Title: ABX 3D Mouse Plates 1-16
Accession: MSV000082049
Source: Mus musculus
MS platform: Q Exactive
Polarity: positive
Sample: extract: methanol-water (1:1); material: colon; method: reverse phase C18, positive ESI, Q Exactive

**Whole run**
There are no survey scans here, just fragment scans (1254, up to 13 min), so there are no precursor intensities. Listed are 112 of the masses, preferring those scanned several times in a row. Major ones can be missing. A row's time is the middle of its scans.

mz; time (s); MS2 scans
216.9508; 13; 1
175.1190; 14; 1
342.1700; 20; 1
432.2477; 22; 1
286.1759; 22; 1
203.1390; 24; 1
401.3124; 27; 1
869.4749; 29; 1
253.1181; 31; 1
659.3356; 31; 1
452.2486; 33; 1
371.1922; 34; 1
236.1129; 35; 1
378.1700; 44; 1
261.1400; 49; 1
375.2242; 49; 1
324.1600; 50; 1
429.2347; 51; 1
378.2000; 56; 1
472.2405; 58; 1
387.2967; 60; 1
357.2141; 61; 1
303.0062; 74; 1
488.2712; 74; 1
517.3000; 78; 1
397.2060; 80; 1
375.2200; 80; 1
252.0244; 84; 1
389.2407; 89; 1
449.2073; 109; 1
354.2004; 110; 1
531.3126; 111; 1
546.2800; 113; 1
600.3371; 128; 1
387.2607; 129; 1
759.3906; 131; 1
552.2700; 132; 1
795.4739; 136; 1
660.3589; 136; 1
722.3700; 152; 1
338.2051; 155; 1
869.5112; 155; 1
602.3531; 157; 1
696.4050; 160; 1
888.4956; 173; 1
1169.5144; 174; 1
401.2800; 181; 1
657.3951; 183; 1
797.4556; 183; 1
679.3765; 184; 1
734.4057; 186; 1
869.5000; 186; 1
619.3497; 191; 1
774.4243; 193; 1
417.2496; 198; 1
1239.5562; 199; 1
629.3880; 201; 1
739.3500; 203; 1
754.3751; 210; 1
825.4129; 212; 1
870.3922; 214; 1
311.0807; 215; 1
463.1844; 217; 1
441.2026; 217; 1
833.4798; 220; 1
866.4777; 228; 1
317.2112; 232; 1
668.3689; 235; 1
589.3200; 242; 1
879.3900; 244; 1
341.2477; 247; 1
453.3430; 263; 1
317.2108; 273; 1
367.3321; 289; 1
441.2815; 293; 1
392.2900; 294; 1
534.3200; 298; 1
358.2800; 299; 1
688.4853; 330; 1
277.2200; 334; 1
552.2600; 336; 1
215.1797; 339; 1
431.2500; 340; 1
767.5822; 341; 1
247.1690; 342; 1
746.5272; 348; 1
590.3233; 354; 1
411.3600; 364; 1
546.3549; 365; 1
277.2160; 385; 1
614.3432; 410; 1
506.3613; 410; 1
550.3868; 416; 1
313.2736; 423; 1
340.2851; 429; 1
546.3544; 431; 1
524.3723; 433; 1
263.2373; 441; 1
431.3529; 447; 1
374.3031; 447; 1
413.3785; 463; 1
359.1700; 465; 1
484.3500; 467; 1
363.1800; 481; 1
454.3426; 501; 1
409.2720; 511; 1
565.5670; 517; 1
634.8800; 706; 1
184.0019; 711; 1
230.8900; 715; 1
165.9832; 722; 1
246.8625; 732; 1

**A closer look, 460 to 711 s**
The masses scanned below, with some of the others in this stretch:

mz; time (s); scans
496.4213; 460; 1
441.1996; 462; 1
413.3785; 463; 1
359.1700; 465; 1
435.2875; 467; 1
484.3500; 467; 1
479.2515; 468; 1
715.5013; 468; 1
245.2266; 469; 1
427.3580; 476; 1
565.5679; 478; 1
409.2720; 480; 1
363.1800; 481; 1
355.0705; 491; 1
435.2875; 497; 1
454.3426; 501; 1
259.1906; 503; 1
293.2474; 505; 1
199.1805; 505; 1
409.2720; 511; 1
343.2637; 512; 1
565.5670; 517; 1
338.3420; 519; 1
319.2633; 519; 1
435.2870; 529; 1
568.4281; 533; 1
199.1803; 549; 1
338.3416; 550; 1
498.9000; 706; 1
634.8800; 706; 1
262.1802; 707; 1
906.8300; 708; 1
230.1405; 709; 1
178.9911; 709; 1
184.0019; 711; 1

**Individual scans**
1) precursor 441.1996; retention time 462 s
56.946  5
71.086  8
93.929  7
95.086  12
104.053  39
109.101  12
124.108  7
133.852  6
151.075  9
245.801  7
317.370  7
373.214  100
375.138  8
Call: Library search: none. No formula scored well. Fragments with one fitting formula: 109.101 C8H13+, 95.086 C7H11+, 71.086 C5H11+.

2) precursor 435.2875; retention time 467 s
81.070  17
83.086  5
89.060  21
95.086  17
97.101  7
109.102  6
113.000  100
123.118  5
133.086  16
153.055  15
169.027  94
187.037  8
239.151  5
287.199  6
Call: Ion C22H44O6P+, likely [M+H]+ of C22H43O6P; structure open.
Chance of each structure for C22H43O6P [M+H]+: CCCCCCCCC=CCCCCCCC=COCC(O)COP(=O)(O)OC (in silico) (0.15); other (0.85)
Peak formulas, by exact mass: 187.037 C4H12O6P+; 169.027 C4H10O5P+; 153.055 C8H9O3+; 123.118 C9H15+; 113.000 CH6O4P+; 109.102 C8H13+; 97.101 C7H13+; 95.086 C7H11+; 83.086 C6H11+; 81.070 C6H9+

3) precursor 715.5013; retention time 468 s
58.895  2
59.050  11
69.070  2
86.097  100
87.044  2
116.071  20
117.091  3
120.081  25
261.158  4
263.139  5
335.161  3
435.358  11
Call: Ion C40H67N4O7+, likely [M+H]+ of C40H66N4O7; structure open. Class: Polypeptides.
Peak formulas, by exact mass: 435.358 C26H47N2O3+; 263.139 C14H19N2O3+; 120.081 C8H10N+; 116.071 C5H10NO2+; 86.097 C5H12N+; 59.050 C3H7O+

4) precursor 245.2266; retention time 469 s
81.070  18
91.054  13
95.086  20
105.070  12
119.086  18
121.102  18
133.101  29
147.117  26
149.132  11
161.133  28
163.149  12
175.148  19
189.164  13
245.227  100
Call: Composition C18H29+; not identified further.
Peak formulas, by exact mass: 245.227 C18H29+ (precursor); 189.164 C14H21+ (loss of C4H8); 175.148 C13H19+ (loss of C5H10); 163.149 C12H19+ (loss of C6H10); 161.133 C12H17+ (loss of C6H12); 149.132 C11H17+ (loss of C7H12); 147.117 C11H15+ (loss of C7H14); 133.101 C10H13+ (loss of C8H16); 121.102 C9H13+ (loss of C9H16); 119.086 C9H11+ (loss of C9H18); 105.070 C8H9+ (loss of C10H20); 95.086 C7H11+ (loss of C11H18); 91.054 C7H7+ (loss of C11H22); 81.070 C6H9+ (loss of C12H20)

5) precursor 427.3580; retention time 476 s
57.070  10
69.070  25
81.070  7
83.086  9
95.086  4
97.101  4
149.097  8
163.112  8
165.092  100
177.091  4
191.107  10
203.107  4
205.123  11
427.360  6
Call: Composition C29H47O2+; not identified further. Class: Prenol lipids.
Peak formulas, by exact mass: 427.360 C29H47O2+ (precursor); 205.123 C13H17O2+; 191.107 C12H15O2+; 165.092 C10H13O2+; 163.112 C11H15O+; 149.097 C10H13O+; 83.086 C6H11+; 81.070 C6H9+; 69.070 C5H9+; 57.070 C4H9+

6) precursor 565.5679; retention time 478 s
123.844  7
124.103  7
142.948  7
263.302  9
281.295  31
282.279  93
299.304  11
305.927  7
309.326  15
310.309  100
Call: Best ion formula, uncertain: C36H73N2O2+. The call may need more than this one scan.
Chance of each structure for C36H72N2O2 [M+H]+: N-[2-(hexadecanoylamino)ethyl]octadecanamide, CCCCCCCCCCCCCCCCCC(=O)NCCNC(=O)CCCCCCCCCCCCCCC (0.11); CCCCCCCCCCCCCCCC(=O)NCCN(CC)C(=O)CCCCCCCCCCCCCCC (in silico) (0.05); other (0.84)
Peak formulas, by exact mass: 309.326 C20H41N2+; 282.279 C18H36NO+; 281.295 C18H37N2+

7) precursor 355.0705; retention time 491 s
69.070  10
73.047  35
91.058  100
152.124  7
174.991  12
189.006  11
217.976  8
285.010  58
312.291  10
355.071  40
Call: Reads as siloxane background ion.

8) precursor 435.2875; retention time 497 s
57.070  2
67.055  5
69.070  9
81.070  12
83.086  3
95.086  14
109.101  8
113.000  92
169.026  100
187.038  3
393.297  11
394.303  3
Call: Ion C22H44O6P+, likely [M+H]+ of C22H43O6P; structure open.
Chance of each structure for C22H43O6P [M+H]+: CCCCCCCCC=CCCCCCCC=COCC(O)COP(=O)(O)OC (in silico) (0.15); other (0.85)
Peak formulas, by exact mass: 169.026 C4H10O5P+; 113.000 CH6O4P+; 109.101 C8H13+; 95.086 C7H11+; 81.070 C6H9+; 69.070 C5H9+; 67.055 C5H7+

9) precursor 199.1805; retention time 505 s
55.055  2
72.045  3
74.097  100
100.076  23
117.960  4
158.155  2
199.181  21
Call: Ion C11H23N2O+, likely [M+H]+ of C11H22N2O; structure open. Class: Organic carbonic acids and derivatives.
Chance of each structure for C11H22N2O [M+H]+: 3-cyclohexyl-1,1-diethylurea, CCN(CC)C(=O)NC1CCCCC1 (0.20); other (0.80)
Peak formulas, by exact mass: 199.181 C11H23N2O+ (precursor); 100.076 C5H10NO+ (loss of C6H13N); 74.097 C4H12N+ (loss of C7H11NO)

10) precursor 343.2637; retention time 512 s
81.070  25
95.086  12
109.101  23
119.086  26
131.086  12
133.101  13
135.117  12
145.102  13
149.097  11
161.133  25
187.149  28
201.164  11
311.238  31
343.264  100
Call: Composition C23H35O2+; not identified further.
Peak formulas, by exact mass: 343.264 C23H35O2+ (precursor); 311.238 C22H31O+ (loss of CH4O); 201.164 C15H21+ (loss of C8H14O2); 187.149 C14H19+ (loss of C9H16O2); 161.133 C12H17+ (loss of C11H18O2); 149.097 C10H13O+ (loss of C13H22O); 145.102 C11H13+ (loss of C12H22O2); 135.117 C10H15+; 133.101 C10H13+; 131.086 C10H11+; 119.086 C9H11+; 109.101 C8H13+; 95.086 C7H11+; 81.070 C6H9+

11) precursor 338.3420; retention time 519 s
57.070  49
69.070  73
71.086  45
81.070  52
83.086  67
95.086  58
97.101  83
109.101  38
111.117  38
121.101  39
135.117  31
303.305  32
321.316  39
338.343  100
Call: FA 22:1 amide, C22H43NO, [M+H]+ (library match). Compound class: fatty acid amide.
Peak formulas, by exact mass: 338.343 C22H44NO+ (precursor); 321.316 C22H41O+ (loss of NH3); 303.305 C22H39+ (loss of H2O + NH3); 135.117 C10H15+; 121.101 C9H13+; 111.117 C8H15+; 109.101 C8H13+; 97.101 C7H13+; 95.086 C7H11+; 83.086 C6H11+; 81.070 C6H9+; 71.086 C5H11+; 69.070 C5H9+; 57.070 C4H9+

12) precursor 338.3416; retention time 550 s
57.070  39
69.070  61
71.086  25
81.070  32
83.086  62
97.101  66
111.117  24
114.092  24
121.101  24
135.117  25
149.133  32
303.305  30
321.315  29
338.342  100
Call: [M+H]+ of FA 22:1 amide, C22H43NO; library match, given at the level the spectrum supports. Double-bond position and branching are not determined. Compound class: fatty acid amide.
Peak formulas, by exact mass: 338.342 C22H44NO+ (precursor); 321.315 C22H41O+ (loss of NH3); 303.305 C22H39+ (loss of H2O + NH3); 149.133 C11H17+; 135.117 C10H15+; 121.101 C9H13+; 114.092 C6H12NO+; 111.117 C8H15+; 97.101 C7H13+; 83.086 C6H11+; 81.070 C6H9+; 71.086 C5H11+; 69.070 C5H9+; 57.070 C4H9+

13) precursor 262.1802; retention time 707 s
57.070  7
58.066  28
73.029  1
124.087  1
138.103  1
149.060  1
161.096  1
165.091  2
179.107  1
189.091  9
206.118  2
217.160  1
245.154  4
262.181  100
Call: Composition C16H24NO2+; not identified further.
Peak formulas, by exact mass: 262.181 C16H24NO2+ (precursor); 245.154 C16H21O2+ (loss of NH3); 206.118 C12H16NO2+ (loss of C4H8); 189.091 C12H13O2+ (loss of C4H11N); 179.107 C11H15O2+ (loss of C5H9N); 165.091 C10H13O2+ (loss of C6H11N); 58.066 C3H8N+; 57.070 C4H9+

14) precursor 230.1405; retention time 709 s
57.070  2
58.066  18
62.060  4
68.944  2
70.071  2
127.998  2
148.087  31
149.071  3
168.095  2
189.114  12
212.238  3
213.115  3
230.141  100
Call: Composition C12H16N5+; not identified further. Class: Diazines.
Peak formulas, by exact mass: 230.141 C12H16N5+ (precursor); 213.115 C12H13N4+ (loss of NH3); 189.114 C10H13N4+ (loss of C2H3N); 148.087 C8H10N3+ (loss of C4H6N2); 58.066 C3H8N+ (loss of C9H8N4); 57.070 C4H9+ (loss of C8H7N5)

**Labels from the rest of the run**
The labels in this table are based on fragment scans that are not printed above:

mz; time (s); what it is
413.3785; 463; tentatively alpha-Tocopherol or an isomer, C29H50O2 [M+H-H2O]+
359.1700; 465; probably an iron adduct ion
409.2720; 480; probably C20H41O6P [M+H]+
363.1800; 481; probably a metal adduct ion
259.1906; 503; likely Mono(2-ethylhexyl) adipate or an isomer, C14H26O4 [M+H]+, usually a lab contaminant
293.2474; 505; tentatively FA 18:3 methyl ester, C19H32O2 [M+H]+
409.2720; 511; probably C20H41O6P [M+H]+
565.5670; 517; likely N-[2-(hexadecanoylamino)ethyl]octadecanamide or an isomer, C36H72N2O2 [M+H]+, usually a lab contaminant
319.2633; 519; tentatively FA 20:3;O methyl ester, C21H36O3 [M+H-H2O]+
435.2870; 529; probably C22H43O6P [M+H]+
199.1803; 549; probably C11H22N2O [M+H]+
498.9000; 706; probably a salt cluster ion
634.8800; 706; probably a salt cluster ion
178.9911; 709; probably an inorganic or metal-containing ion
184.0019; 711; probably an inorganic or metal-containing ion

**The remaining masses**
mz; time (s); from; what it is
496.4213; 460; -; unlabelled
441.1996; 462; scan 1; unlabelled
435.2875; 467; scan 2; probably C22H43O6P [M+H]+
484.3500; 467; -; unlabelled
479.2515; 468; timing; probably [M+2Na-H]+ of the molecule that gives 435.2875 (C22H43O6P)
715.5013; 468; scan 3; probably C40H66N4O7 [M+H]+
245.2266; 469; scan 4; C18H29+
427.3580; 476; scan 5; C29H47O2+
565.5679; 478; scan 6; tentatively C36H73N2O2+
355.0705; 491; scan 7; probably a siloxane background ion
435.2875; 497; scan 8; probably C22H43O6P [M+H]+
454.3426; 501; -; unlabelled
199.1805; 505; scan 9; probably C11H22N2O [M+H]+
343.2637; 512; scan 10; C23H35O2+
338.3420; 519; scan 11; putatively FA 22:1 amide, C22H43NO [M+H]+, usually a lab contaminant
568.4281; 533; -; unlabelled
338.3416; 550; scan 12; putatively FA 22:1 amide, C22H43NO [M+H]+, usually a lab contaminant
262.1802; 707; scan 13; C16H24NO2+
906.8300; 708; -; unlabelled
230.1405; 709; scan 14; C12H16N5+

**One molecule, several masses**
- At 467 s, 2 masses probably come from one molecule, C22H43O6P: 435.2875 [M+H]+ and 479.2515 [M+2Na-H]+.